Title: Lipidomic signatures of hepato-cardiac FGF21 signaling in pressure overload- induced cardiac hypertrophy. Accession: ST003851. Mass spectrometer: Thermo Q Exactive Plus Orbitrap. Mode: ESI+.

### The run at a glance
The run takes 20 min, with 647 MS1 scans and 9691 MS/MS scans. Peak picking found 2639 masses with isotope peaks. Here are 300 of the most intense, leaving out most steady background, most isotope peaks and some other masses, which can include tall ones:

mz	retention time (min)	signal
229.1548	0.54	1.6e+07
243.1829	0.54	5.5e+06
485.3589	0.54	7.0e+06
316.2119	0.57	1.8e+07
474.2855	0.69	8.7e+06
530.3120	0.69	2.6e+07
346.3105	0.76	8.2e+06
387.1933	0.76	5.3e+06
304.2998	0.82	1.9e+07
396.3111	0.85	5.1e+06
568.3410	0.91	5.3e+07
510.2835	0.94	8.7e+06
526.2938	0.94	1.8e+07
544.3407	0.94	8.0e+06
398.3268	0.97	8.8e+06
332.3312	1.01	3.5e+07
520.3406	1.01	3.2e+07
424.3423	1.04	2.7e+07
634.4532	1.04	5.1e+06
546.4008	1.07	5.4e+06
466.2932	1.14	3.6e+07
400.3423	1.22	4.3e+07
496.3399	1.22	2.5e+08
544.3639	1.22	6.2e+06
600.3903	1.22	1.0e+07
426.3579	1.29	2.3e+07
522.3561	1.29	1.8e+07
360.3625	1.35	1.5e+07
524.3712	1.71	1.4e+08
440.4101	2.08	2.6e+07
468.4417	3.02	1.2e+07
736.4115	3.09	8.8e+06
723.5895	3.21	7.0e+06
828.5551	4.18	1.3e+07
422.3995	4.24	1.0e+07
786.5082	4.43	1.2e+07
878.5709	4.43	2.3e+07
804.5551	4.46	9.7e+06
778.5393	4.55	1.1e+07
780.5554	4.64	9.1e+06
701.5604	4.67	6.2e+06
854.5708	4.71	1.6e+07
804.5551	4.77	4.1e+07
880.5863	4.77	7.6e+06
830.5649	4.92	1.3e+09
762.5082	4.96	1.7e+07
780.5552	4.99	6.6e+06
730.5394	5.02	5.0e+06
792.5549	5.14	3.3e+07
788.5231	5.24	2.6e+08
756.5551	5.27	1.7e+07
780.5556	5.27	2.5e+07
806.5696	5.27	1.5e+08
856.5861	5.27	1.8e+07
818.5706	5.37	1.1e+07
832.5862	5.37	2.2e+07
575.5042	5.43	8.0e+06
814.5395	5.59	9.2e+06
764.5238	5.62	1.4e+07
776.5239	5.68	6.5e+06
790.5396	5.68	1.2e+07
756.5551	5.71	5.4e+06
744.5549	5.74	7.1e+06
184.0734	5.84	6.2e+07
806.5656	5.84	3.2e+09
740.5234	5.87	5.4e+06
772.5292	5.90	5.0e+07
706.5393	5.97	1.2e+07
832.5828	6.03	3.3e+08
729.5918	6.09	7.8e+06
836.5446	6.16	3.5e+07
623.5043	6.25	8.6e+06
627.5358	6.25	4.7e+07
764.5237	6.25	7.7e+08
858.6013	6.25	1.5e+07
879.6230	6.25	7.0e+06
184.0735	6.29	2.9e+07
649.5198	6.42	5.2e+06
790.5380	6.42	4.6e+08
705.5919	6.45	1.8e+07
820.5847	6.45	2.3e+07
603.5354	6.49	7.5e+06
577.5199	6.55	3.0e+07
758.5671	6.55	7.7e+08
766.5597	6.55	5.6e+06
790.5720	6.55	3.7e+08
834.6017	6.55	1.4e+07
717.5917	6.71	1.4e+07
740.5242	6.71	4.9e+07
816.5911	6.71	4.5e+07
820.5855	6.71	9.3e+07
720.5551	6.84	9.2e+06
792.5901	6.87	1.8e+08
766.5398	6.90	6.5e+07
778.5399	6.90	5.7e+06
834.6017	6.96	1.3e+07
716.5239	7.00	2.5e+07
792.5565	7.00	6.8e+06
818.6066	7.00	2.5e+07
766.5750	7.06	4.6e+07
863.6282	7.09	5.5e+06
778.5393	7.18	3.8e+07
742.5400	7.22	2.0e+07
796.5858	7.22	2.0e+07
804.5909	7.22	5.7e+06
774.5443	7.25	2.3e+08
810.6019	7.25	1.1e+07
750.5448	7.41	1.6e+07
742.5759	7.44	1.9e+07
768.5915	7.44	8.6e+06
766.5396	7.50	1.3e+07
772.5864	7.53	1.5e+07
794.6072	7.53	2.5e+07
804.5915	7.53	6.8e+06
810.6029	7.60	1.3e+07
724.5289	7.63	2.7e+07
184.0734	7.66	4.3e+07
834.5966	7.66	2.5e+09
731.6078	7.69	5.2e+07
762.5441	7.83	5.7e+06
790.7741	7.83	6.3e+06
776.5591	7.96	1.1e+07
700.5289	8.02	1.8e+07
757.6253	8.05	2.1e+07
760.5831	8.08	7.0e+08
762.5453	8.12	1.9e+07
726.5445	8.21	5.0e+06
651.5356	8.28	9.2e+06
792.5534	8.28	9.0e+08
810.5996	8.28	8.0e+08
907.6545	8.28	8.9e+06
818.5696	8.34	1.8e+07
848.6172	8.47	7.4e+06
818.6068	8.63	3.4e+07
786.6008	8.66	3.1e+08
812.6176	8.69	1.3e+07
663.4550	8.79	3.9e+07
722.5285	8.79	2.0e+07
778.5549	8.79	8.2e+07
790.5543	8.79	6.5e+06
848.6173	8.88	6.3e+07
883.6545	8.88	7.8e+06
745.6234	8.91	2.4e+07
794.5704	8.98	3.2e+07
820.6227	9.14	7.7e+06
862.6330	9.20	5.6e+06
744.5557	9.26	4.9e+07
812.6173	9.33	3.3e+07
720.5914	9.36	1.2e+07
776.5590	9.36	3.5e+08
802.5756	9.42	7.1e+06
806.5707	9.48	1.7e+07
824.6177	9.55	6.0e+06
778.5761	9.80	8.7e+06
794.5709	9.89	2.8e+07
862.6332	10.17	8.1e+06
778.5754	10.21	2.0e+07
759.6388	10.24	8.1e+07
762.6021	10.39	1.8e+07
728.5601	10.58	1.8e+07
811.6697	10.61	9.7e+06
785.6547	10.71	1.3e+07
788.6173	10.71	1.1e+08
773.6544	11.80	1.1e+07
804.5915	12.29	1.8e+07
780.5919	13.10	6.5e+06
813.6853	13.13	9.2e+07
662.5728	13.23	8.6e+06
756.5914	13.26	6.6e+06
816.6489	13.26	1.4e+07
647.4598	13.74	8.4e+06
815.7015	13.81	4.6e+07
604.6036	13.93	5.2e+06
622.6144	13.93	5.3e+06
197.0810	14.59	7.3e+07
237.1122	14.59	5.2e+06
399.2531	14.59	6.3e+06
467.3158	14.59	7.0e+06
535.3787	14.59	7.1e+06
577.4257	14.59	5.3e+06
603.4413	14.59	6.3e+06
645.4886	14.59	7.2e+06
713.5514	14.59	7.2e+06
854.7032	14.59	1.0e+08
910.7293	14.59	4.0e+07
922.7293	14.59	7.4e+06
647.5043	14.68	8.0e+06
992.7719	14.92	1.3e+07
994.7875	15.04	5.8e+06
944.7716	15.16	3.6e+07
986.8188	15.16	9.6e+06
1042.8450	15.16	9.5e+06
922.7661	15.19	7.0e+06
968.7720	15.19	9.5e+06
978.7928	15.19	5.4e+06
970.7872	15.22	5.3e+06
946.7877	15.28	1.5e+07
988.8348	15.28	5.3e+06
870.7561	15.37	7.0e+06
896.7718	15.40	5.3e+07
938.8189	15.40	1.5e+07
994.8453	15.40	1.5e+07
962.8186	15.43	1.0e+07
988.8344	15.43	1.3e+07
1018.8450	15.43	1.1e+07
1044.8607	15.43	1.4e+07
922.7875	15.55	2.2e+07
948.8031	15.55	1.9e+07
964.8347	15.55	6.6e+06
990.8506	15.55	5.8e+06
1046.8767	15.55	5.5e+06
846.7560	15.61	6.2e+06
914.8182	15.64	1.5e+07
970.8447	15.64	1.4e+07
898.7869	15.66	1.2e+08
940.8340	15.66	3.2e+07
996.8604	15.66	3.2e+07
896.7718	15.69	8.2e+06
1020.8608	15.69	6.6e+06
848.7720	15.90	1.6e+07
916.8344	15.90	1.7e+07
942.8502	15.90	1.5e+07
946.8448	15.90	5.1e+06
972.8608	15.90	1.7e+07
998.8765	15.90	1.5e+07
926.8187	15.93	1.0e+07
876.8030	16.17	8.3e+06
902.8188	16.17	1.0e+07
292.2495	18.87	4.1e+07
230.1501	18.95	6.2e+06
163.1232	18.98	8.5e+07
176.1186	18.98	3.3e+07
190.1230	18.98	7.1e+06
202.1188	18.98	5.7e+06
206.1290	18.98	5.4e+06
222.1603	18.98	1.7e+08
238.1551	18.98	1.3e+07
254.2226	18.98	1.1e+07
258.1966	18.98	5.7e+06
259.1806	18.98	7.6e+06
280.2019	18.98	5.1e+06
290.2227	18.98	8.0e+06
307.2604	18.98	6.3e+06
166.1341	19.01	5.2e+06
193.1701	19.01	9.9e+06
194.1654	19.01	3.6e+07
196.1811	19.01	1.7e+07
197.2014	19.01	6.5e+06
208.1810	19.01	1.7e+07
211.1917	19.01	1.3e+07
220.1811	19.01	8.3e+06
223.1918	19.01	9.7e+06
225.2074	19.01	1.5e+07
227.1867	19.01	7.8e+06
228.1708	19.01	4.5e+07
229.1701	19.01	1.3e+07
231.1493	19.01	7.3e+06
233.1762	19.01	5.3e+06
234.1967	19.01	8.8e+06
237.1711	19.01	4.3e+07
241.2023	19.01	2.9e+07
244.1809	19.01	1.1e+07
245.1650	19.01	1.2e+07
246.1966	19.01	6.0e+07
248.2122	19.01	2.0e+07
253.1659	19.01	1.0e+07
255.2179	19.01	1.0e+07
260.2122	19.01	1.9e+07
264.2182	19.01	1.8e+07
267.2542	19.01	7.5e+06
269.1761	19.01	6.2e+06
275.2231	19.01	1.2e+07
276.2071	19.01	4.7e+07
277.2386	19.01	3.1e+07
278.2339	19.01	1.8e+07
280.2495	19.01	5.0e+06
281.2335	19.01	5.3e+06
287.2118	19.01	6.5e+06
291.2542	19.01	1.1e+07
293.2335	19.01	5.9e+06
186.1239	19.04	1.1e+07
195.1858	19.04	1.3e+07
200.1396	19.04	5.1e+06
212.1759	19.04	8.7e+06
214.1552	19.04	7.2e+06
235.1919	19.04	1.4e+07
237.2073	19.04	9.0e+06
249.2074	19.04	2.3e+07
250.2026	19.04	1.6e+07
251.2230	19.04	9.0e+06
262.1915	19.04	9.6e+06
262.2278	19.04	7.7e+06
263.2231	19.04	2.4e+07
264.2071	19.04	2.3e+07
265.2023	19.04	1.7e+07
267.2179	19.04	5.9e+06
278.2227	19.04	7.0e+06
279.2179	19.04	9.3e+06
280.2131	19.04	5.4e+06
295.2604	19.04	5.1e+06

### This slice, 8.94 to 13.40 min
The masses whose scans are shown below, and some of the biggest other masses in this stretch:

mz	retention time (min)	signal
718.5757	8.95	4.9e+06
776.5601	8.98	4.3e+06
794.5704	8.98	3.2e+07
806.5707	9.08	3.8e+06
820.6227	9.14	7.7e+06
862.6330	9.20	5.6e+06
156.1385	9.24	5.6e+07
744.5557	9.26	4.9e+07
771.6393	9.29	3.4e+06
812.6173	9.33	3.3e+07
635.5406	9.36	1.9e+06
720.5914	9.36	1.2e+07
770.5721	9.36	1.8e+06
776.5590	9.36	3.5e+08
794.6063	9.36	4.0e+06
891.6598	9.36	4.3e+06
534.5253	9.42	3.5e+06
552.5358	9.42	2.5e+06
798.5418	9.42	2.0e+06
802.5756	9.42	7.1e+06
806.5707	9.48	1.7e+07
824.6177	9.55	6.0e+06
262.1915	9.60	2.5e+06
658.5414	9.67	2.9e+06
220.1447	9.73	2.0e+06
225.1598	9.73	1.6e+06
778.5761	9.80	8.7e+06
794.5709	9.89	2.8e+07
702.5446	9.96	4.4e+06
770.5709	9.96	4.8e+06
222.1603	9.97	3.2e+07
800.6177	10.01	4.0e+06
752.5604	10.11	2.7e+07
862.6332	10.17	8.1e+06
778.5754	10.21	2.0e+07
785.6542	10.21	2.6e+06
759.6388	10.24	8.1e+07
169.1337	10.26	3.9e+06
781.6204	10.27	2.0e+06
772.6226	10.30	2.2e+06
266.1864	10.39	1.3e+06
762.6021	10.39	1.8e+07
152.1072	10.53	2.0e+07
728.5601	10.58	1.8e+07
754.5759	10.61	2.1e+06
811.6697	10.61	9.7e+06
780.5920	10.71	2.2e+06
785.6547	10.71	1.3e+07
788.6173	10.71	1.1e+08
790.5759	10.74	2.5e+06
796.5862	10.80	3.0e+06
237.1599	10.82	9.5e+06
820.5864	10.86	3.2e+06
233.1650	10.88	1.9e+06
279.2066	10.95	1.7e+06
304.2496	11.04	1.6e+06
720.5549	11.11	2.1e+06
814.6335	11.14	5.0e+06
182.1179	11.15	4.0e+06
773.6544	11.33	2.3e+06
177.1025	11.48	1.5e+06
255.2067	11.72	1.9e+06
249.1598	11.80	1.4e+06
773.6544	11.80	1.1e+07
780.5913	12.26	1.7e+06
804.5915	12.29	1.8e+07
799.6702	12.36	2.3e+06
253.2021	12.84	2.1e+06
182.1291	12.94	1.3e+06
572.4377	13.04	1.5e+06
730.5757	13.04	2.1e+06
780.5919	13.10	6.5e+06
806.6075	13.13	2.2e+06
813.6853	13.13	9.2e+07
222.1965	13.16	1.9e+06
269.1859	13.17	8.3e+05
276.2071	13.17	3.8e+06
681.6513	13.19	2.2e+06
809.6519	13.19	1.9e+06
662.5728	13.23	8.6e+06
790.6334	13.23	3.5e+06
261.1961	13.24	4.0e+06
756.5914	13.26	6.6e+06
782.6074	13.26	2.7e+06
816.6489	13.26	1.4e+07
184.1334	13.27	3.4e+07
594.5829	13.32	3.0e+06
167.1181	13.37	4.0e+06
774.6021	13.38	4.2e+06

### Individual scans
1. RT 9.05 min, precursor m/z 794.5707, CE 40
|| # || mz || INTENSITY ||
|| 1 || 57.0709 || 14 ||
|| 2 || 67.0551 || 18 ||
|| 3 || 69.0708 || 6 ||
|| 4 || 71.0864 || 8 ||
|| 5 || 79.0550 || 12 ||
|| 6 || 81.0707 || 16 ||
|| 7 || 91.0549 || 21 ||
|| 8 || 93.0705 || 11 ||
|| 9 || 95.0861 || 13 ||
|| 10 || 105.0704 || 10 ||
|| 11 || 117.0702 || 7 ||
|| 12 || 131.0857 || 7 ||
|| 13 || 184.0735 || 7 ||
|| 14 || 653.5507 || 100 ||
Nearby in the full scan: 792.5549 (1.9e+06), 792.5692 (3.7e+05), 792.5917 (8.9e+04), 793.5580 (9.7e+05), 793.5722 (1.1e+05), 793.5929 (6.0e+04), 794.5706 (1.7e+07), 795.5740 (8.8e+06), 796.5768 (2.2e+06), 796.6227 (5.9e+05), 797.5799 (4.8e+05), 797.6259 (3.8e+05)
Composition C45H81NO8P+; not identified further. Likely class: Glycerophospholipids.
Peak formulas, by exact mass:
184.0735: C5H15NO4P+
131.0857: C10H11+
117.0702: C9H9+
105.0704: C8H9+
95.0861: C7H11+
93.0705: C7H9+
91.0549: C7H7+
81.0707: C6H9+
79.0550: C6H7+
71.0864: C5H11+
69.0708: C5H9+
67.0551: C5H7+
57.0709: C4H9+

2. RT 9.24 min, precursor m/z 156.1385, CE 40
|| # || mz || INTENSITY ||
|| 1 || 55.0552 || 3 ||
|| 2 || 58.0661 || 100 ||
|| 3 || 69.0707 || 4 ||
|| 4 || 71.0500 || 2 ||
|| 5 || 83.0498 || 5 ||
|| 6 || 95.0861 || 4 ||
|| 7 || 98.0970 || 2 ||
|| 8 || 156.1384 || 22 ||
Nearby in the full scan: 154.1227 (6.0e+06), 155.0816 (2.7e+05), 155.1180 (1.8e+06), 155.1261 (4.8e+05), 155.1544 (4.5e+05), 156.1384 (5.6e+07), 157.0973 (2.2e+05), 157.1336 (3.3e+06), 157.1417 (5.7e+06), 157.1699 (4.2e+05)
[M+H]+ of C9H17NO, probably Triacetonamine, CC1(C)CC(=O)CC(C)(C)N1.
Peak formulas, by exact mass:
156.1384: precursor
95.0861: C7H11+ loss of C2H7NO
83.0498: C5H7O+ loss of C4H11N
69.0707: C5H9+ loss of C4H9NO
58.0661: C3H8N+ loss of C6H10O
Structure candidates for C9H17NO [M+H]+, most likely first:
Triacetonamine, CC1(C)CC(=O)CC(C)(C)N1: 0.85
something else: 0.15

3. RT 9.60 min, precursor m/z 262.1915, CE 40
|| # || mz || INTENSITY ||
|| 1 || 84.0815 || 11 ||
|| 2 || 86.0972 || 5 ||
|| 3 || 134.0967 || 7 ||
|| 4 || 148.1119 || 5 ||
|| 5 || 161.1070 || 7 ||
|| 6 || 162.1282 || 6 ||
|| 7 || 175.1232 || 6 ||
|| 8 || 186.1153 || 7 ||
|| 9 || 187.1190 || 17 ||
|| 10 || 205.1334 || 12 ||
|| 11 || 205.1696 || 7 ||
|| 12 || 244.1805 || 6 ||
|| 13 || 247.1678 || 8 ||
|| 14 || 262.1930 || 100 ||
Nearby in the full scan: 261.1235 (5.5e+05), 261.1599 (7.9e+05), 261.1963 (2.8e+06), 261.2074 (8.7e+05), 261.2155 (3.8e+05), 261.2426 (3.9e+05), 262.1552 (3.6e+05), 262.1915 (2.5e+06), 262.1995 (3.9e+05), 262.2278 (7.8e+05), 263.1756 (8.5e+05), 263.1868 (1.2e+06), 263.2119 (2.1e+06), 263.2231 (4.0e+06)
By mass alone: 162.1282 C11H16N+, 86.0972 C5H12N+, 84.0815 C5H10N+. Often a marker: 86.0972 (leucine or isoleucine immonium), 84.0815 (lysine or pipecolate immonium); isomers are possible.

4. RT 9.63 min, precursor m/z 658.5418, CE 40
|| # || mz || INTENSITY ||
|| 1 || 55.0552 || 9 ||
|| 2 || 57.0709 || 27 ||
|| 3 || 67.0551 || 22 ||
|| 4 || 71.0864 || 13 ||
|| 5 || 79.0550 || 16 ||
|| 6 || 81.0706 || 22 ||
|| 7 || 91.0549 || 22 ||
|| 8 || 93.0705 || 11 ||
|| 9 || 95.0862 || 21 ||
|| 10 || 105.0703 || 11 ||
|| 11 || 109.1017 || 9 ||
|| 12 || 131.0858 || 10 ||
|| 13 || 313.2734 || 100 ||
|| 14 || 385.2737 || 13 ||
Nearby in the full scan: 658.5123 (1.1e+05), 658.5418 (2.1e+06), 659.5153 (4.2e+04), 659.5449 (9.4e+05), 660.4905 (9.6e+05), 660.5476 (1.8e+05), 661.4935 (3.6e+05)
Composition C41H72NO5+; not identified further.
Peak formulas, by exact mass:
131.0858: C10H11+
109.1017: C8H13+
105.0703: C8H9+
95.0862: C7H11+
93.0705: C7H9+
91.0549: C7H7+
81.0706: C6H9+
79.0550: C6H7+
71.0864: C5H11+
67.0551: C5H7+
57.0709: C4H9+
55.0552: C4H7+

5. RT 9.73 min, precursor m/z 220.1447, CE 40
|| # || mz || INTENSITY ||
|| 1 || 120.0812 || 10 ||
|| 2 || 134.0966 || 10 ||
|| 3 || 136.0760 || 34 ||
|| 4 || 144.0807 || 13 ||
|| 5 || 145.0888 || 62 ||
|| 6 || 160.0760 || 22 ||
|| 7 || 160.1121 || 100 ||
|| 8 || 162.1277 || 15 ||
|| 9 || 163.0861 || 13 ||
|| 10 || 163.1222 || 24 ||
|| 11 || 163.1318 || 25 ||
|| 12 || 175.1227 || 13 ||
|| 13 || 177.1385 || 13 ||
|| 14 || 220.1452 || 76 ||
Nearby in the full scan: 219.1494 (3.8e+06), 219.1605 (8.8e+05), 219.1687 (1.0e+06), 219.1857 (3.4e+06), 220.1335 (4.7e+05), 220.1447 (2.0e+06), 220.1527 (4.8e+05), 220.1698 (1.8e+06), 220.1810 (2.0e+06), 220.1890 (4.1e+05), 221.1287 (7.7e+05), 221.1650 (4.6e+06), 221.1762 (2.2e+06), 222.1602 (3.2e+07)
Tentative composition C12H18N3O+. The spectrum may be mixed.
Peak formulas, by exact mass:
220.1452: precursor
162.1277: C11H16N+ loss of CH2N2O
160.1121: C11H14N+ loss of CH4N2O
160.0760: C10H10NO+ loss of C2H8N2
145.0888: C10H11N+•
144.0807: C10H10N+ loss of C2H8N2O
136.0760: C8H10NO+ loss of C4H8N2

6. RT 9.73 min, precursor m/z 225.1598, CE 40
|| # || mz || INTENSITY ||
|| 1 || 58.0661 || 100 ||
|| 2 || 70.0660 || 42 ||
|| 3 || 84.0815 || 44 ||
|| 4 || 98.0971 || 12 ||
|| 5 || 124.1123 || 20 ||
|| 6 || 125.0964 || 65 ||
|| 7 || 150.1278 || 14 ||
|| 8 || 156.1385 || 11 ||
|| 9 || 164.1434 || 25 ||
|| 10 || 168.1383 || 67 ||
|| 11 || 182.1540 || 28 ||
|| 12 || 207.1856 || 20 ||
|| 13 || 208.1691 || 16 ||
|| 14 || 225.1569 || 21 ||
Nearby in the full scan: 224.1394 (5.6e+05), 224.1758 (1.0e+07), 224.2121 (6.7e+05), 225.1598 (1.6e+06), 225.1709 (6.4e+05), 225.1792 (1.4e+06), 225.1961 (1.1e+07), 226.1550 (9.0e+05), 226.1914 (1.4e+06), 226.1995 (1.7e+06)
Tentative composition C12H21N2O2+. This ion alone may not settle the call. The spectrum may be mixed.
Peak formulas, by exact mass:
182.1540: C11H20NO+ loss of HNCO
168.1383: C10H18NO+ loss of C2H3NO
164.1434: C11H18N+ loss of CH3NO2
156.1385: C9H18NO+ loss of C3H3NO
150.1278: C10H16N+ loss of C2H5NO2
125.0964: C8H13O+
124.1123: C8H14N+
98.0971: C6H12N+
84.0815: C5H10N+
70.0660: C4H8N+
58.0661: C3H8N+

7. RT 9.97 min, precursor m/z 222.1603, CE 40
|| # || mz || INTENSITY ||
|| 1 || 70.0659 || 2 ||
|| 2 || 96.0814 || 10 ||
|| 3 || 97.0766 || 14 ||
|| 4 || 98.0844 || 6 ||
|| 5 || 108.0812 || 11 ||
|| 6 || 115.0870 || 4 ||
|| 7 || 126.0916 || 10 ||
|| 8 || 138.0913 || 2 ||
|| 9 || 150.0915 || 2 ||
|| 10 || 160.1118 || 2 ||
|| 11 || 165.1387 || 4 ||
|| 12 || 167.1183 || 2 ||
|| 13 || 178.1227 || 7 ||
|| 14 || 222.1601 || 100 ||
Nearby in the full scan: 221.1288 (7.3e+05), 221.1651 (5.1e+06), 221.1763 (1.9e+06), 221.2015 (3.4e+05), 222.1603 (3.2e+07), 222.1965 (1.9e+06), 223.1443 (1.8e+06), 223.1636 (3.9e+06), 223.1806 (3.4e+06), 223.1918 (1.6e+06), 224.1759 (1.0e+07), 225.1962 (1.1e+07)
Tentative composition C12H20N3O+.
Peak formulas, by exact mass:
222.1601: precursor
178.1227: C11H16NO+ loss of CH4N2
167.1183: C9H15N2O+ loss of C3H5N
165.1387: C10H17N2+ loss of C2H3NO
150.0915: C9H12NO+ loss of C3H8N2
138.0913: C8H12NO+ loss of C4H8N2
126.0916: C7H12NO+ loss of C5H8N2
115.0870: C5H11N2O+
108.0812: C7H10N+
97.0766: C5H9N2+
96.0814: C6H10N+
70.0659: C4H8N+

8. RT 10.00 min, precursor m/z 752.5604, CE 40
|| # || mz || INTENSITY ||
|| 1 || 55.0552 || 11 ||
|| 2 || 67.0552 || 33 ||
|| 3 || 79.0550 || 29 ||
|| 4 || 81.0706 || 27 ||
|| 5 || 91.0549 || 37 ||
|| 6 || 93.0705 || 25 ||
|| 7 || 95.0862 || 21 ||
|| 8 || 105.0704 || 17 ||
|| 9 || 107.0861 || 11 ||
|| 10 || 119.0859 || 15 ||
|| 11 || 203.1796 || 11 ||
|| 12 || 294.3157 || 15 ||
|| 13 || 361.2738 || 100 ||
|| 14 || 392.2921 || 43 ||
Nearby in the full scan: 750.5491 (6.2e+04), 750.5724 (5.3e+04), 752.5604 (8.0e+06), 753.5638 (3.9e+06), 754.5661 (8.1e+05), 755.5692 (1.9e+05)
Composition C43H79NO7P+; not identified further.
Peak formulas, by exact mass:
203.1796: C15H23+
119.0859: C9H11+
107.0861: C8H11+
105.0704: C8H9+
95.0862: C7H11+
93.0705: C7H9+
91.0549: C7H7+
81.0706: C6H9+
79.0550: C6H7+
67.0552: C5H7+
55.0552: C4H7+

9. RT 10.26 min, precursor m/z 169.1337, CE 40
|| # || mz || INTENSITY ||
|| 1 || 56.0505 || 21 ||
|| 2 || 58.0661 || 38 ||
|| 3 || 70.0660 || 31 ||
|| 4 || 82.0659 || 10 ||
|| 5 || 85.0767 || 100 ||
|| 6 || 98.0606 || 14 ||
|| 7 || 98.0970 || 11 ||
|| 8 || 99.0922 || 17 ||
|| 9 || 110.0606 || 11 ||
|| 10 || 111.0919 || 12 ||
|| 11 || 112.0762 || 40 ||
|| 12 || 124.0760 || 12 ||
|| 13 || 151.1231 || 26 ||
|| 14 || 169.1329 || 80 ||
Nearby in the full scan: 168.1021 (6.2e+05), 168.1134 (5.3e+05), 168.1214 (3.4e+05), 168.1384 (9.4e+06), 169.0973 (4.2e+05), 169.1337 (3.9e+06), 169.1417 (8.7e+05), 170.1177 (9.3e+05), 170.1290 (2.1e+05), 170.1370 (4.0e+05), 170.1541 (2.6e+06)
Neutral losses: H2O to 151.1231, C2H7N to 124.0760, C3H9N to 110.0606. By mass alone: 124.0760 C7H10NO+, 112.0762 C6H10NO+, 111.0919 C6H11N2+, 110.0606 C6H8NO+, 99.0922 C5H11N2+, 98.0970 C6H12N+, 98.0606 C5H8NO+, 85.0767 C4H9N2+, 82.0659 C5H8N+, 70.0660 C4H8N+. Often a marker: 70.0660 (proline immonium); isomers are possible.

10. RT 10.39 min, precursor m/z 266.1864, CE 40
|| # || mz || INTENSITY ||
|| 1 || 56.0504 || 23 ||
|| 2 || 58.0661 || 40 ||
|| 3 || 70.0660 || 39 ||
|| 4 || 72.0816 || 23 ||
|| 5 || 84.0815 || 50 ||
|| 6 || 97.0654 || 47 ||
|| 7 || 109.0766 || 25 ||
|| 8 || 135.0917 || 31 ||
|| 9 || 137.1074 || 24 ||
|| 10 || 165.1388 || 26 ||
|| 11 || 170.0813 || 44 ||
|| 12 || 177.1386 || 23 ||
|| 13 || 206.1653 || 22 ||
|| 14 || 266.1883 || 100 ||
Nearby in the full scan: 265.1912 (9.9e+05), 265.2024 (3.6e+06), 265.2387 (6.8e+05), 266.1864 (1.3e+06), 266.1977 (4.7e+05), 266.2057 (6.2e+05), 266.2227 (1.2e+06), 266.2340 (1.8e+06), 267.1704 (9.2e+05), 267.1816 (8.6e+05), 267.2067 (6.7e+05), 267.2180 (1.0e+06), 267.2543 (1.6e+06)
Neutral losses: C2H4O2 to 206.1653. By mass alone: 137.1074 C8H13N2+, 109.0766 C6H9N2+, 97.0654 C6H9O+, 84.0815 C5H10N+, 72.0816 C4H10N+, 70.0660 C4H8N+, 56.0504 C3H6N+. Often a marker: 84.0815 (lysine or pipecolate immonium), 70.0660 (proline immonium); isomers are possible. The spectrum may be mixed.

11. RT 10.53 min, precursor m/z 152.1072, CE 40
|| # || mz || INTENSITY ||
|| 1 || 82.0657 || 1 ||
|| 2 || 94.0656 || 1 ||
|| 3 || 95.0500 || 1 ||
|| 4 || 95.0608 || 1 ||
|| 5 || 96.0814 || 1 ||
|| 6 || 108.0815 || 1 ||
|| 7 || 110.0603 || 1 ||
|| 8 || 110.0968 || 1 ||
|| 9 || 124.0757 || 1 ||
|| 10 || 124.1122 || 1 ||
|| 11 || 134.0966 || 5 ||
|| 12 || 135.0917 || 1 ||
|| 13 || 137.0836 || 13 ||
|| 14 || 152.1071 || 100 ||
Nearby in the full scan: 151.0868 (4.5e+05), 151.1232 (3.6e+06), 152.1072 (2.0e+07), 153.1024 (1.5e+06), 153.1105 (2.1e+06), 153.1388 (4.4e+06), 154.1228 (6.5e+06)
Ion C9H14NO+, likely [M+H]+ of C9H13NO; structure open.
Peak formulas, by exact mass:
152.1071: precursor
137.0836: C8H11NO+•
124.1122: C8H14N+ loss of CO
124.0757: C7H10NO+ loss of C2H4
110.0968: C7H12N+ loss of C2H2O
110.0603: C6H8NO+ loss of C3H6
108.0815: C7H10N+ loss of C2H4O
96.0814: C6H10N+ loss of C3H4O
95.0500: C6H7O+ loss of C3H7N
94.0656: C6H8N+ loss of C3H6O
82.0657: C5H8N+ loss of C4H6O

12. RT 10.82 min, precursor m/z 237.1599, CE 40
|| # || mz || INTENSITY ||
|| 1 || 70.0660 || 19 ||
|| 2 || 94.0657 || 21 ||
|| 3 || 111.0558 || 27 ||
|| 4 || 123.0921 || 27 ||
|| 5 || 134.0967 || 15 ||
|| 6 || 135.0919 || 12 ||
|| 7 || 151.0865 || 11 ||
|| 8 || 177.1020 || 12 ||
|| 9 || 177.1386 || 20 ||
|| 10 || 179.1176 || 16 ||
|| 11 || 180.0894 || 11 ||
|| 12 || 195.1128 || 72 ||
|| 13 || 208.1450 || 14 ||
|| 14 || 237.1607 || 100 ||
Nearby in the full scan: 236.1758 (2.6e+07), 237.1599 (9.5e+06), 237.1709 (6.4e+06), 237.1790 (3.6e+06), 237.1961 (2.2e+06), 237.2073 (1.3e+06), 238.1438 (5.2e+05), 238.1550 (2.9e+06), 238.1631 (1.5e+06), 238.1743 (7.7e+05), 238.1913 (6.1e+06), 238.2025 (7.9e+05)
Composition C13H21N2O2+; not identified further. This ion alone may not settle the call. The spectrum may be mixed.
Peak formulas, by exact mass:
237.1607: precursor
180.0894: C9H12N2O2+•
177.1386: C11H17N2+ loss of C2H4O2
151.0865: C8H11N2O+ loss of C5H10O
123.0921: C7H11N2+
111.0558: C5H7N2O+
94.0657: C6H8N+
70.0660: C4H8N+

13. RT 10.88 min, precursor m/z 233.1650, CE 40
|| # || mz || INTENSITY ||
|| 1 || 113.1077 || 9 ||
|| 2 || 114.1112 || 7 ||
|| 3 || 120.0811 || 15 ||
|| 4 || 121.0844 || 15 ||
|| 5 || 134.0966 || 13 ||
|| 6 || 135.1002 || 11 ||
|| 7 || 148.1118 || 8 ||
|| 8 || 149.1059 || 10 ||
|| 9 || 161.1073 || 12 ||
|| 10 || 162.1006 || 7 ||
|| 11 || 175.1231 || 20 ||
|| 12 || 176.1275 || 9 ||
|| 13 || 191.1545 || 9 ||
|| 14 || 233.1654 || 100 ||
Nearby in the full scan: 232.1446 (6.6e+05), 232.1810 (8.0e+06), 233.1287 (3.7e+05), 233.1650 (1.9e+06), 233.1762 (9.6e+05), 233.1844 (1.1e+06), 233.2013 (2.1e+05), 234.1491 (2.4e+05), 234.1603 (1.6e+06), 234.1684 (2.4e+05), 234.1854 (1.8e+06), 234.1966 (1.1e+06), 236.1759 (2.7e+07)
Tentative composition C14H21N2O+. The call may need more than this one scan. The spectrum may be mixed.
Peak formulas, by exact mass:
233.1654: precursor
191.1545: C12H19N2+ loss of C2H2O
175.1231: C11H15N2+ loss of C3H6O
161.1073: C10H13N2+ loss of C4H8O
113.1077: C6H13N2+

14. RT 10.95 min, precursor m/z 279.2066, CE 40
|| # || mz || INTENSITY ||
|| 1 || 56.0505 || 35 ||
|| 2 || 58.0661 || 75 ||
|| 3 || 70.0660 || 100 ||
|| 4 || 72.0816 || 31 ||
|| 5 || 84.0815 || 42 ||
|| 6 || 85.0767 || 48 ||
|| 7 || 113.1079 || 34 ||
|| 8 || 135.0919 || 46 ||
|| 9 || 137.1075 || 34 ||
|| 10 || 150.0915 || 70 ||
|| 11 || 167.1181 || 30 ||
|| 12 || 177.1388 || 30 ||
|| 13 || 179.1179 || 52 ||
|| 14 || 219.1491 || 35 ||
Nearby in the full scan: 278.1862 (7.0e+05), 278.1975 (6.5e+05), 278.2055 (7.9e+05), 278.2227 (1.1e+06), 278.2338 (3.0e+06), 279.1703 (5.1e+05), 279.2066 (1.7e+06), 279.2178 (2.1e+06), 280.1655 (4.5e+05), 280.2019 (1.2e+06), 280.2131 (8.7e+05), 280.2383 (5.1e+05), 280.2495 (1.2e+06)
By mass alone: 137.1075 C8H13N2+, 113.1079 C6H13N2+, 85.0767 C4H9N2+, 84.0815 C5H10N+, 72.0816 C4H10N+, 70.0660 C4H8N+. Often a marker: 84.0815 (lysine or pipecolate immonium), 70.0660 (proline immonium); isomers are possible. The spectrum may be mixed.

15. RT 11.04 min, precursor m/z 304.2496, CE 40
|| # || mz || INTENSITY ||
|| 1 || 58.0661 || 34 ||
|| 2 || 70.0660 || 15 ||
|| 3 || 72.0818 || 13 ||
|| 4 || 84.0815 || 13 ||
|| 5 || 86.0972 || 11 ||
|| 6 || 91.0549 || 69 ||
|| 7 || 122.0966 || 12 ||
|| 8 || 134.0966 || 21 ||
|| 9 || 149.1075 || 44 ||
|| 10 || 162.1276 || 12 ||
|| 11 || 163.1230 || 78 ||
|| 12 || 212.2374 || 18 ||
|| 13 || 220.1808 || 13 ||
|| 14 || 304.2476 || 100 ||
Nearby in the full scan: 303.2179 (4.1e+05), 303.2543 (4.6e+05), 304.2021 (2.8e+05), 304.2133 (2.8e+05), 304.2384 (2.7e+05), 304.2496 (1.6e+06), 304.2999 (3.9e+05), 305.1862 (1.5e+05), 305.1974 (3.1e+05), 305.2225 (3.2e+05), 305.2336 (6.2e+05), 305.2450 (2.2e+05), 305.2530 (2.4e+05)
By mass alone: 91.0549 C7H7+, 86.0972 C5H12N+, 84.0815 C5H10N+, 72.0818 C4H10N+, 70.0660 C4H8N+. Often a marker: 91.0549 (benzyl or tropylium), 84.0815 (lysine or pipecolate immonium), 70.0660 (proline immonium); isomers are possible. The spectrum may be mixed.

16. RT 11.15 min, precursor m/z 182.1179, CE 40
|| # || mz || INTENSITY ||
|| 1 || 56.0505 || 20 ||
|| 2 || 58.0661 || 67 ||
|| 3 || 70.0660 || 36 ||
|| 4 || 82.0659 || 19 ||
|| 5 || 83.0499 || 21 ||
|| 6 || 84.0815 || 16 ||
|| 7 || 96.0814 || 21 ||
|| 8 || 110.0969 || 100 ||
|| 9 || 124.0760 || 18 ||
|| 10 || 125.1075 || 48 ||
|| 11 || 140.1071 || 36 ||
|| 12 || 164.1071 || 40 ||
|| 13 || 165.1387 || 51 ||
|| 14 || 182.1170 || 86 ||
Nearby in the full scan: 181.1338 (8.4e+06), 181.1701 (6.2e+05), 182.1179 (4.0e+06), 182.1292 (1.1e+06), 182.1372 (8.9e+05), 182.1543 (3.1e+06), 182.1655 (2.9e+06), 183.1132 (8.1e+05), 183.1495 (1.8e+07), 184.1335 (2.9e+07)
Neutral losses: H2O to 164.1071, C2H2O to 140.1071. By mass alone: 125.1075 C7H13N2+, 124.0760 C7H10NO+, 110.0969 C7H12N+, 96.0814 C6H10N+, 84.0815 C5H10N+, 83.0499 C5H7O+, 82.0659 C5H8N+, 70.0660 C4H8N+. Often a marker: 84.0815 (lysine or pipecolate immonium), 70.0660 (proline immonium); isomers are possible. The spectrum may be mixed.

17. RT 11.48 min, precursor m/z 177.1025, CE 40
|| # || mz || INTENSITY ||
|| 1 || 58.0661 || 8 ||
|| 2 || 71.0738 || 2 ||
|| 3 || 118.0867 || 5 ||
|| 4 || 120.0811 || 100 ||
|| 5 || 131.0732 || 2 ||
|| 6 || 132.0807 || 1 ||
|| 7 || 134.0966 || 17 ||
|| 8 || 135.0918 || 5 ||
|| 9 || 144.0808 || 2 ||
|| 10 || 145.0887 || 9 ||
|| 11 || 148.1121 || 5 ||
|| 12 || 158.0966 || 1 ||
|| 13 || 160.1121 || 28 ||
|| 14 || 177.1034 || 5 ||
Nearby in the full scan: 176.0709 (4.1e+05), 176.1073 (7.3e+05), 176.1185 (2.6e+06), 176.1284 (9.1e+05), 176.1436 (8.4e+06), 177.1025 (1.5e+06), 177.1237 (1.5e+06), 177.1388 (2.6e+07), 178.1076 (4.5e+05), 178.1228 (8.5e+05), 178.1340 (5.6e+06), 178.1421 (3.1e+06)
No annotation. The spectrum may be mixed.

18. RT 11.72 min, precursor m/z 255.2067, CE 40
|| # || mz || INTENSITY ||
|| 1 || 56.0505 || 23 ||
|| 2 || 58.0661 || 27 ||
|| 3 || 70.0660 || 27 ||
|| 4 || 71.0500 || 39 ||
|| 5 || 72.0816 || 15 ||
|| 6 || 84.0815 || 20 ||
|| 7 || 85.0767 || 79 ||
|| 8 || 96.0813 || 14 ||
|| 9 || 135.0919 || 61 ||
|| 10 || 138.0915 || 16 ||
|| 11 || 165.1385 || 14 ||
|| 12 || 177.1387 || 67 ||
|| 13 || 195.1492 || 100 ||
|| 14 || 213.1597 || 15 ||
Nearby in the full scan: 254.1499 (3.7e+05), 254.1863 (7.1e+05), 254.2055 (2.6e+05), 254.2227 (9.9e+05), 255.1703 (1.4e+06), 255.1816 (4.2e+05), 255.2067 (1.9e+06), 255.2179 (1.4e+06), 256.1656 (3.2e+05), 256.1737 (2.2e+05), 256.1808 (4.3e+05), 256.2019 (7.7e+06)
By mass alone: 96.0813 C6H10N+, 85.0767 C4H9N2+, 84.0815 C5H10N+, 72.0816 C4H10N+, 71.0500 C4H7O+, 70.0660 C4H8N+. Often a marker: 84.0815 (lysine or pipecolate immonium), 70.0660 (proline immonium); isomers are possible. The spectrum may be mixed.

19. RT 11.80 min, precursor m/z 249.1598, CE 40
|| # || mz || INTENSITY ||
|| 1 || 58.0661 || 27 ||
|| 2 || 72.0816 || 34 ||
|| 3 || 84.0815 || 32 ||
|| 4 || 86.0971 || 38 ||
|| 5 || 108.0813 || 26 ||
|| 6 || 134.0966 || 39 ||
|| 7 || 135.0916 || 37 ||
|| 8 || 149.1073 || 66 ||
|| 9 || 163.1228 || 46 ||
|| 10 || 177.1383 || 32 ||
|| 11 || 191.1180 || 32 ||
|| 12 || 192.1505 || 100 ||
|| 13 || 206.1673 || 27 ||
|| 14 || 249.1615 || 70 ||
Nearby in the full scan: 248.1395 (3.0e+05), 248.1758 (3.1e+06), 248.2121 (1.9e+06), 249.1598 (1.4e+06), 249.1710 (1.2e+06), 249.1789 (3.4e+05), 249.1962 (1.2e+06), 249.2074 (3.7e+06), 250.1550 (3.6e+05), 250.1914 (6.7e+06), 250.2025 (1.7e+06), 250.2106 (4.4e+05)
By mass alone: 108.0813 C7H10N+, 86.0971 C5H12N+, 84.0815 C5H10N+, 72.0816 C4H10N+. Often a marker: 86.0971 (leucine or isoleucine immonium), 84.0815 (lysine or pipecolate immonium); isomers are possible. The spectrum may be mixed.

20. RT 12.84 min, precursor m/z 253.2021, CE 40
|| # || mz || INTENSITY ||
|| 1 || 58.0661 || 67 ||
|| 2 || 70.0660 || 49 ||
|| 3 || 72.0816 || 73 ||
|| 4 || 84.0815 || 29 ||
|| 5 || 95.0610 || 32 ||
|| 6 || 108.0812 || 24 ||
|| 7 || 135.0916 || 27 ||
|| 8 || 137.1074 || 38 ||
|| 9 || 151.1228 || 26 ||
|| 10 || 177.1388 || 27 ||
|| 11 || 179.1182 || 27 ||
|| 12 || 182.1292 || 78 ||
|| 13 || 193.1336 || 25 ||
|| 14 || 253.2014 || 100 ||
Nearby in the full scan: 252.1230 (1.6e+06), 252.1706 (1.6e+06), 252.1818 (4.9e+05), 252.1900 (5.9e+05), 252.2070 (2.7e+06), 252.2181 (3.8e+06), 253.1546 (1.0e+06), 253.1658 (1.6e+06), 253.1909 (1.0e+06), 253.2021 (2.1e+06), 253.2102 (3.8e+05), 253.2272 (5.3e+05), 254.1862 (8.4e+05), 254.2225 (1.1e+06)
By mass alone: 108.0812 C7H10N+, 95.0610 C5H7N2+, 84.0815 C5H10N+, 72.0816 C4H10N+, 70.0660 C4H8N+. Often a marker: 84.0815 (lysine or pipecolate immonium), 70.0660 (proline immonium); isomers are possible. The spectrum may be mixed.

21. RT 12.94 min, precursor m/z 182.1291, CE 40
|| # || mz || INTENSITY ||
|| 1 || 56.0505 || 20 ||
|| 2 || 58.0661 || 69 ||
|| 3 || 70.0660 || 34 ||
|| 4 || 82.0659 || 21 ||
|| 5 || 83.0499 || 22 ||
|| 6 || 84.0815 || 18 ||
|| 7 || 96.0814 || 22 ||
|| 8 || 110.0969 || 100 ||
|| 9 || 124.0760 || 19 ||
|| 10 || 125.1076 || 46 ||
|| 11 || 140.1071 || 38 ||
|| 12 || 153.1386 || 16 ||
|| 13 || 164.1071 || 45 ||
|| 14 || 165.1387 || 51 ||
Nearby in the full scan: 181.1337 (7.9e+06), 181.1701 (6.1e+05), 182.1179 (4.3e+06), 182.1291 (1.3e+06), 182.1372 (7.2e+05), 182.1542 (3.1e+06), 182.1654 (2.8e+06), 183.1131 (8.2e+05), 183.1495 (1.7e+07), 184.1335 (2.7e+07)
[M+H]+ of C9H15N3O; a weak lead is Azepexole, CCN1CCc2nc(N)oc2CC1 or something close to it. The spectrum may be mixed.
Peak formulas, by exact mass:
140.1071: C8H14NO+ loss of CH2N2
125.1076: C7H13N2+ loss of C2H3NO
124.0760: C7H10NO+ loss of C2H6N2
110.0969: C7H12N+ loss of C2H4N2O
96.0814: C6H10N+ loss of C3H6N2O
84.0815: C5H10N+ loss of C4H6N2O
83.0499: C5H7O+ loss of C4H9N3
82.0659: C5H8N+
70.0660: C4H8N+
58.0661: C3H8N+
56.0505: C3H6N+
Structure candidates for C9H15N3O [M+H]+, most likely first:
Azepexole, CCN1CCc2nc(N)oc2CC1: 0.34
something else: 0.66

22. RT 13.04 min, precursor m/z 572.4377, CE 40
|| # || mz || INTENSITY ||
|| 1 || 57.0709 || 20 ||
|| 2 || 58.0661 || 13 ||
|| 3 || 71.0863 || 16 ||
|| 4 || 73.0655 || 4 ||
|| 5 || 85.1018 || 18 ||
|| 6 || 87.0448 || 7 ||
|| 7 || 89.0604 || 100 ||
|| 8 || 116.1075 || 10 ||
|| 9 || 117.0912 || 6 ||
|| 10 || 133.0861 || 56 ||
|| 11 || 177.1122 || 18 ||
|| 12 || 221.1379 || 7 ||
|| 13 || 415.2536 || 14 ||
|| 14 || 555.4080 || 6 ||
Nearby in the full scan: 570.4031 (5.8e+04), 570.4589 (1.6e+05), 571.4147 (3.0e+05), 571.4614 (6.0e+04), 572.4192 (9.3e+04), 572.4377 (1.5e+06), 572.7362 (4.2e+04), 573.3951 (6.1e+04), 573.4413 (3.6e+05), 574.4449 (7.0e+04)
[M+NH4]+ of C28H58O10; a weak lead is CCCCCCCCCCOCCOCCOCCOCCOCCOCCOCCOCCOCCO or something close to it.
Peak formulas, by exact mass:
177.1122: C8H17O4+
133.0861: C6H13O3+
117.0912: C6H13O2+
89.0604: C4H9O2+
87.0448: C4H7O2+
85.1018: C6H13+
73.0655: C4H9O+
71.0863: C5H11+
57.0709: C4H9+

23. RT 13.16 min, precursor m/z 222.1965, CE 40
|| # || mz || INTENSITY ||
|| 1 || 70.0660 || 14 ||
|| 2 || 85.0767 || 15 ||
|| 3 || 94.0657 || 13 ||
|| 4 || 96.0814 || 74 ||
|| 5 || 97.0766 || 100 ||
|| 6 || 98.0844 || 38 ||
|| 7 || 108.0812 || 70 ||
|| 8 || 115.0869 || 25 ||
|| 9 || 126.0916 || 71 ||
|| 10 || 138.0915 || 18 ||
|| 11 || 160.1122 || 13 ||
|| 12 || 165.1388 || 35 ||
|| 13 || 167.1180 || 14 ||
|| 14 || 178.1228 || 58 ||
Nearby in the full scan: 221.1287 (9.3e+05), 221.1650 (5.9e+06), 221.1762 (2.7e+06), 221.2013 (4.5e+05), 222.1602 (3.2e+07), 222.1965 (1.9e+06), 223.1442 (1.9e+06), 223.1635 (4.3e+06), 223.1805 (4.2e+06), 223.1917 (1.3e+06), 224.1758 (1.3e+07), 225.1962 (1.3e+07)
Tentative composition C13H24N3+. The call may need more than this one scan. The spectrum may be mixed.
Peak formulas, by exact mass:
165.1388: C10H17N2+ loss of C3H7N
108.0812: C7H10N+
97.0766: C5H9N2+
96.0814: C6H10N+
94.0657: C6H8N+
85.0767: C4H9N2+
70.0660: C4H8N+

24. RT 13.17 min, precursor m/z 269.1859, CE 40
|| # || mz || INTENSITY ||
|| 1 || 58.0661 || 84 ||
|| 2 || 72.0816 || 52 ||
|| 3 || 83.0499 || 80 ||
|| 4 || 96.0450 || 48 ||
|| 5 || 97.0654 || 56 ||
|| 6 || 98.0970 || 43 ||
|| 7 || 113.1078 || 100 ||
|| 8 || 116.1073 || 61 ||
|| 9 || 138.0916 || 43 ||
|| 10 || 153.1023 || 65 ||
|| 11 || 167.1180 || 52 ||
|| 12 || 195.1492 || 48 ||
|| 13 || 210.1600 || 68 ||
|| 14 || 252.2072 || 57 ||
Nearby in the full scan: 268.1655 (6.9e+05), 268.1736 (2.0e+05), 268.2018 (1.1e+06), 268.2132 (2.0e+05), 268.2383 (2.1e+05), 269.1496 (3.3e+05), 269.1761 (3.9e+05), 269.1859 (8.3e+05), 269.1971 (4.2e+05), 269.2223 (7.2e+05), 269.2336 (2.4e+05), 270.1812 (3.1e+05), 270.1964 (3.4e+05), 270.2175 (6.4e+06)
By mass alone: 116.1073 C6H14NO+, 113.1078 C6H13N2+, 98.0970 C6H12N+, 97.0654 C6H9O+, 96.0450 C5H6NO+, 83.0499 C5H7O+, 72.0816 C4H10N+. The spectrum may be mixed.

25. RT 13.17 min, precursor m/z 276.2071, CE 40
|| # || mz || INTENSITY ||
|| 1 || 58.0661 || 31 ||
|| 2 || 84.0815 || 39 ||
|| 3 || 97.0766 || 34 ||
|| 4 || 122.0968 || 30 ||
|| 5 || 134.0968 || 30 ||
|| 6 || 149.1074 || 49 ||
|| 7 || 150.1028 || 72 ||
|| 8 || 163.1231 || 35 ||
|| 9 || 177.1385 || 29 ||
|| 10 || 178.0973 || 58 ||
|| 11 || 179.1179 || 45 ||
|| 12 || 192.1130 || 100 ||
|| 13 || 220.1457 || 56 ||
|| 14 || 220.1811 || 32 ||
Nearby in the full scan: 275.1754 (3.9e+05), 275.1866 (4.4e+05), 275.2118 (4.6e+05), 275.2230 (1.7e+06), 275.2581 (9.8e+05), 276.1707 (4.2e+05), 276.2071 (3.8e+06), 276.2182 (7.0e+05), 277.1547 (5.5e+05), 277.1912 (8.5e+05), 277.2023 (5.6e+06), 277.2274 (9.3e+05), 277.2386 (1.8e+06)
Neutral losses: C4H8 to 220.1457. By mass alone: 150.1028 C8H12N3+, 97.0766 C5H9N2+, 84.0815 C5H10N+. Often a marker: 84.0815 (lysine or pipecolate immonium); isomers are possible.

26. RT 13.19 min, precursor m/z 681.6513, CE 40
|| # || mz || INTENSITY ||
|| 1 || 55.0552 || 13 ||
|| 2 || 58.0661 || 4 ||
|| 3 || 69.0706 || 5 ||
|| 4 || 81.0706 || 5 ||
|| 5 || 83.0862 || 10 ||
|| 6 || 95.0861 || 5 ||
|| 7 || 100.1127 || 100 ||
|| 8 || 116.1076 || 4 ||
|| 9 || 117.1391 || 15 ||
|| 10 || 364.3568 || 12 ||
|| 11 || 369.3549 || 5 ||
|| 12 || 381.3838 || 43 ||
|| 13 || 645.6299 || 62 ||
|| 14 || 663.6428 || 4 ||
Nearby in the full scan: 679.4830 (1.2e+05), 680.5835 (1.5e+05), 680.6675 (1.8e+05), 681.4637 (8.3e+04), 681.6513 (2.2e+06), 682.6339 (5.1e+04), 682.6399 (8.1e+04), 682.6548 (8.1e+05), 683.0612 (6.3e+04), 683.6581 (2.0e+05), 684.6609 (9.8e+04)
[M+H]+ of C42H84N2O4; a weak lead is CCCCCCC(O)CCCCCCCCCCC(=O)NCCCCCCNC(=O)CCCCCCCCCCC(O)CCCCCC or something close to it. Likely class: Fatty Acyls.
Peak formulas, by exact mass:
369.3549: C27H45+
117.1391: C6H17N2+
100.1127: C6H14N+
95.0861: C7H11+
83.0862: C6H11+
81.0706: C6H9+
69.0706: C5H9+
58.0661: C3H8N+
55.0552: C4H7+

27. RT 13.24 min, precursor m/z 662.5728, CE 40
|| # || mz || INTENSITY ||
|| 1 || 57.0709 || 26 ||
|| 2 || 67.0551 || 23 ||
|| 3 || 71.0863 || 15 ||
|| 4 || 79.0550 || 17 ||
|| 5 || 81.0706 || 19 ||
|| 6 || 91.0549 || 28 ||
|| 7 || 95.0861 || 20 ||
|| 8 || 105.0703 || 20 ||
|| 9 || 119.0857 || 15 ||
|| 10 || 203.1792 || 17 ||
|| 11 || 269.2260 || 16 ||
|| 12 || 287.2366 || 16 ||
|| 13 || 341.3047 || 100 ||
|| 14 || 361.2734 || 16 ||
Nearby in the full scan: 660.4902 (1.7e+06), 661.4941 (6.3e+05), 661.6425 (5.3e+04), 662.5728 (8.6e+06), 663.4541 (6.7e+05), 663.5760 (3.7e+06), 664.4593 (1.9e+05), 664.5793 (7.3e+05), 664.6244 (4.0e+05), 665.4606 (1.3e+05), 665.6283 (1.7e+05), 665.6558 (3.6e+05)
Tentative composition C41H76NO5+.
Peak formulas, by exact mass:
119.0857: C9H11+
105.0703: C8H9+
95.0861: C7H11+
91.0549: C7H7+
81.0706: C6H9+
79.0550: C6H7+
71.0863: C5H11+
67.0551: C5H7+
57.0709: C4H9+

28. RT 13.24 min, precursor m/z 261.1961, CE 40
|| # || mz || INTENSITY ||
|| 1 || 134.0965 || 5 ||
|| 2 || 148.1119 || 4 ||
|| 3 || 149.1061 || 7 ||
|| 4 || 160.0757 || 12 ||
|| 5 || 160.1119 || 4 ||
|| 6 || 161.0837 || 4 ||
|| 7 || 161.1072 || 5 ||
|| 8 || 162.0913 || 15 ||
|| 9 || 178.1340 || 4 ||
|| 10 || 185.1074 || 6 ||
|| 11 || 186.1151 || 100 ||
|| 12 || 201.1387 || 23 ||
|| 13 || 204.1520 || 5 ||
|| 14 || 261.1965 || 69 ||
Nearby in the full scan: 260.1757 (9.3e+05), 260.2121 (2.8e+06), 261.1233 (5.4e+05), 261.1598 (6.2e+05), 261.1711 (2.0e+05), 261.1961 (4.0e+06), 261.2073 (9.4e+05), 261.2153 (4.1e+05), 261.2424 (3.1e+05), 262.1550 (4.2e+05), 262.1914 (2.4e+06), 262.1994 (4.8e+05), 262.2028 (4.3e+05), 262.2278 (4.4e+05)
Tentative composition C16H25N2O+. This ion alone may not settle the call.

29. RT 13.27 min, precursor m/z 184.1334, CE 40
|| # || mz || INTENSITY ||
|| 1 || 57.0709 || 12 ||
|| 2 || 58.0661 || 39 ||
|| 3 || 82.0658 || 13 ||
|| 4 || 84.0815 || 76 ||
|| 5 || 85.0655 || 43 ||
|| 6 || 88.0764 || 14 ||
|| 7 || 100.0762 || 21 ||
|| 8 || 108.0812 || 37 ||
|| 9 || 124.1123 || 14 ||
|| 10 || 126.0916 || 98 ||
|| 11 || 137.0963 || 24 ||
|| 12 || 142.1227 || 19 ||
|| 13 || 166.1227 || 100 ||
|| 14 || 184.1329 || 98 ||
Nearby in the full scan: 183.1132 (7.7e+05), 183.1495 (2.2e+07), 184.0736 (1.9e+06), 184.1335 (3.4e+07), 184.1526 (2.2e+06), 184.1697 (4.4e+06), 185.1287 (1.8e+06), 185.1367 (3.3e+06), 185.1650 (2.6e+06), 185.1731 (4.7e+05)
Ion C10H18NO2+, likely [M+H]+ of C10H17NO2; structure open.
Peak formulas, by exact mass:
184.1329: precursor
166.1227: C10H16NO+ loss of H2O
142.1227: C8H16NO+ loss of C2H2O
137.0963: C9H13O+ loss of CH5NO
126.0916: C7H12NO+ loss of C3H6O
124.1123: C8H14N+ loss of C2H4O2
108.0812: C7H10N+ loss of C3H8O2
100.0762: C5H10NO+ loss of C5H8O
88.0764: C4H10NO+ loss of C6H8O
85.0655: C5H9O+ loss of C5H9NO
84.0815: C5H10N+
82.0658: C5H8N+
58.0661: C3H8N+
57.0709: C4H9+

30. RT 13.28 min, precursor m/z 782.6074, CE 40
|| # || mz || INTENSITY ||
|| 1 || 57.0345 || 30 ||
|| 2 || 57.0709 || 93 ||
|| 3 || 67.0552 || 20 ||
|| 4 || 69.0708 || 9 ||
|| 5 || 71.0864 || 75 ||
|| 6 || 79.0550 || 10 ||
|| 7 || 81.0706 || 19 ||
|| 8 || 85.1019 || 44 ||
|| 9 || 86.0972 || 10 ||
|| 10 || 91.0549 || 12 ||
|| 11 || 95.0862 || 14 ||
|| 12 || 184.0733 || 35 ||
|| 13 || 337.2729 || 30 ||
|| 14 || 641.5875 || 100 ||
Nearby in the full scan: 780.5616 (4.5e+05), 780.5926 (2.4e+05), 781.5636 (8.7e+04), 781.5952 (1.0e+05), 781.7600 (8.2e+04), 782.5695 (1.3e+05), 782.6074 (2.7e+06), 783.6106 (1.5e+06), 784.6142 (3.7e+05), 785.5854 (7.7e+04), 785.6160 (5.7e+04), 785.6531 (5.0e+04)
By mass alone: 95.0862 C7H11+, 91.0549 C7H7+, 86.0972 C5H12N+, 85.1019 C6H13+, 81.0706 C6H9+, 79.0550 C6H7+, 71.0864 C5H11+, 69.0708 C5H9+, 67.0552 C5H7+.

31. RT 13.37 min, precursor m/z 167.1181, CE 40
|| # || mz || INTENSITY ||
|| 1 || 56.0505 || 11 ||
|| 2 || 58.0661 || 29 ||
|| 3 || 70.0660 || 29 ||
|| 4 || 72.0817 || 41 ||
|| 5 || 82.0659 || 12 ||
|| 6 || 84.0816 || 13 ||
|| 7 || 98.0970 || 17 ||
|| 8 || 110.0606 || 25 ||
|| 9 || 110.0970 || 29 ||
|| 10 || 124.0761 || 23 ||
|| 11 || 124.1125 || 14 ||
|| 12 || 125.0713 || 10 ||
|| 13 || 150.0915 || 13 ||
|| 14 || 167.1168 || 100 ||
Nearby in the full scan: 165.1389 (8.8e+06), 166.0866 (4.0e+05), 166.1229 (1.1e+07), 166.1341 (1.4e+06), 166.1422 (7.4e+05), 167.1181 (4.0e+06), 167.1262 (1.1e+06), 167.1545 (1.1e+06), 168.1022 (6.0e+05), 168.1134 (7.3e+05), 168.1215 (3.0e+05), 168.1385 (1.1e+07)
Neutral losses: NH3 to 150.0915, C3H6 to 125.0713, HNCO to 124.1125. By mass alone: 125.0713 C6H9N2O+, 124.1125 C8H14N+, 124.0761 C7H10NO+, 110.0970 C7H12N+, 110.0606 C6H8NO+, 98.0970 C6H12N+, 84.0816 C5H10N+, 82.0659 C5H8N+, 72.0817 C4H10N+, 70.0660 C4H8N+. Often a marker: 84.0816 (lysine or pipecolate immonium), 70.0660 (proline immonium); isomers are possible.

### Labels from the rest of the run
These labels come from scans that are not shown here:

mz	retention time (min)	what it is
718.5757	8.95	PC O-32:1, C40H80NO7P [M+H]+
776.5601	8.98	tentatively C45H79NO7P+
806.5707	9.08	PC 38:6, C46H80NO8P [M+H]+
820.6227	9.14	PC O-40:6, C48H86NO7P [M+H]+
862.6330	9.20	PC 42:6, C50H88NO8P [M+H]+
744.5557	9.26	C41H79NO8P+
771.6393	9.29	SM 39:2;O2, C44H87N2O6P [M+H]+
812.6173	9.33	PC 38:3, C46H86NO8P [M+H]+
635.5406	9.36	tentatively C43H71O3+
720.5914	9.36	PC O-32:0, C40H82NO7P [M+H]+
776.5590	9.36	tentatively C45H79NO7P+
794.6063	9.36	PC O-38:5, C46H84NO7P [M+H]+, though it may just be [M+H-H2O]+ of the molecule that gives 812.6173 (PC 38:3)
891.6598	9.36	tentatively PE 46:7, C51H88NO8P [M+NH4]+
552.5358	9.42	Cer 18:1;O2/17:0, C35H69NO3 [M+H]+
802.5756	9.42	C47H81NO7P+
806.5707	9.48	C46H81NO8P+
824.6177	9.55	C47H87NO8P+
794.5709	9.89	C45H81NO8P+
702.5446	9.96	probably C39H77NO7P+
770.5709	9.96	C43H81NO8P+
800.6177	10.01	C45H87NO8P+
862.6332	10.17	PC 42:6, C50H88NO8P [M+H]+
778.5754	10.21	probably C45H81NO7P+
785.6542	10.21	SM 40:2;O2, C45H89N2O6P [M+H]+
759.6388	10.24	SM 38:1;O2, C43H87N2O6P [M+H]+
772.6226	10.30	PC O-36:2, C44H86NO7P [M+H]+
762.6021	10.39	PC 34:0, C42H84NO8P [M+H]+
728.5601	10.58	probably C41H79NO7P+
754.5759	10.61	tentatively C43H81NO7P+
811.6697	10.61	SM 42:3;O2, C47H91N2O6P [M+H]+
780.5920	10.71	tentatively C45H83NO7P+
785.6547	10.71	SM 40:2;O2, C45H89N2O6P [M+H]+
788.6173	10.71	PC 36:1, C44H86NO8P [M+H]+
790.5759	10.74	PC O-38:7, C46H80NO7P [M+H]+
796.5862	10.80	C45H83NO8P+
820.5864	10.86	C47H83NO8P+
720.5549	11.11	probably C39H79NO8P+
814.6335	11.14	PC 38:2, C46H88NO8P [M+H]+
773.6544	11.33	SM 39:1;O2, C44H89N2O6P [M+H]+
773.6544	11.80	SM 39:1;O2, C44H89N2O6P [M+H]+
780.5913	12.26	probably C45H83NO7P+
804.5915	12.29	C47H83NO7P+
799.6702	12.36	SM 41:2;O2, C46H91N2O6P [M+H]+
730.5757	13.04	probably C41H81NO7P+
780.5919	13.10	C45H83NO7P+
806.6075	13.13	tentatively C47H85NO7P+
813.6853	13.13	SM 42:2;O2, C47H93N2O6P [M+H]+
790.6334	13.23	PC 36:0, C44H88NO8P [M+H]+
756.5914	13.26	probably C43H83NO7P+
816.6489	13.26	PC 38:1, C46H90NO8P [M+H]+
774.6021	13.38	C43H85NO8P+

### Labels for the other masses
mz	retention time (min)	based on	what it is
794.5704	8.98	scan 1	C45H81NO8P+
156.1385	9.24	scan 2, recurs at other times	likely Triacetonamine, C9H17NO [M+H]+, usually a lab contaminant (perhaps background, or a peak's tail)
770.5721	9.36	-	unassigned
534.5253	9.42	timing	probably [M+H-H2O]+ of the molecule that gives 552.5358 (Cer 18:1;O2/17:0)
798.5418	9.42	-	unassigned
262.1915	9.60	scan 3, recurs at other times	unassigned (perhaps background, or a peak's tail)
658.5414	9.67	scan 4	C41H72NO5+
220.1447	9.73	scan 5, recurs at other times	tentatively C12H18N3O+ (the spectrum may be mixed) (perhaps background, or a peak's tail)
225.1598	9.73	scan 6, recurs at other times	tentatively C12H21N2O2+ (the spectrum may be mixed) (perhaps background, or a peak's tail)
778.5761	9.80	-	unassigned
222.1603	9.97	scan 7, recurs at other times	tentatively C12H20N3O+ (perhaps background, or a peak's tail)
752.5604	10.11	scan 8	C43H79NO7P+
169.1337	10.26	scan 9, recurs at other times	unassigned (perhaps background, or a peak's tail)
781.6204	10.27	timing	probably [M+Na]+ of the molecule that gives 759.6388 (SM 38:1;O2)
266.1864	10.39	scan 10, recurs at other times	unassigned (perhaps background, or a peak's tail)
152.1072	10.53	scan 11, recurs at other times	probably C9H13NO [M+H]+ (perhaps background, or a peak's tail)
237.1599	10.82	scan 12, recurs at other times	probably C13H21N2O2+ (the spectrum may be mixed) (perhaps background, or a peak's tail)
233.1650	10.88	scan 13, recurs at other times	tentatively C14H21N2O+ (the spectrum may be mixed) (perhaps background, or a peak's tail)
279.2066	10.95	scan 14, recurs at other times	unassigned (perhaps background, or a peak's tail)
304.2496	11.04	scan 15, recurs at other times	unassigned (perhaps background, or a peak's tail)
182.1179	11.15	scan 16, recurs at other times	unassigned (perhaps background, or a peak's tail)
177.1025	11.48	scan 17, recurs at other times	unassigned (perhaps background, or a peak's tail)
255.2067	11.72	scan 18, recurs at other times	unassigned (perhaps background, or a peak's tail)
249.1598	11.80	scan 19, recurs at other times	unassigned (perhaps background, or a peak's tail)
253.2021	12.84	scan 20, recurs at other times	unassigned (perhaps background, or a peak's tail)
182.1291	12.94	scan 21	tentatively Azepexole or an isomer, C9H15N3O [M+H]+ (the spectrum may be mixed)
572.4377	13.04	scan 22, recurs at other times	tentatively CCCCCCCCCCOCCOCCOCCOCCOCCOCCOCCOCCOCCO or an isomer, C28H58O10 [M+NH4]+, usually a lab contaminant (perhaps background, or a peak's tail)
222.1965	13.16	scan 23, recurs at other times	tentatively C13H24N3+ (the spectrum may be mixed) (perhaps background, or a peak's tail)
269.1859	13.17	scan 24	unassigned
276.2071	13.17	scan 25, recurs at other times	unassigned (perhaps background, or a peak's tail)
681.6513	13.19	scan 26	tentatively CCCCCCC(O)CCCCCCCCCCC(=O)NCCCCCCNC(=O)CCCCCCCCCCC(O)CCCCCC or an isomer, C42H84N2O4 [M+H]+, usually a lab contaminant
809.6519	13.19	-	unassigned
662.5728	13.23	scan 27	tentatively C41H76NO5+
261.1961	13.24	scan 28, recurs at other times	tentatively C16H25N2O+ (perhaps background, or a peak's tail)
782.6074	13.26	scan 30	unassigned
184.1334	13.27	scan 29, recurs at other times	probably C10H17NO2 [M+H]+ (perhaps background, or a peak's tail)
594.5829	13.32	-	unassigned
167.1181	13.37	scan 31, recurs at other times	unassigned (perhaps background, or a peak's tail)

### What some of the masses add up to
- At 9.42 min, 2 masses probably come from one molecule, Cer 18:1;O2/17:0 (C35H69NO3): 552.5358 [M+H]+ and 534.5253 [M+H-H2O]+.
- At 10.24 min, 2 masses probably come from one molecule, SM 38:1;O2 (C43H87N2O6P): 759.6388 [M+H]+ and 781.6204 [M+Na]+.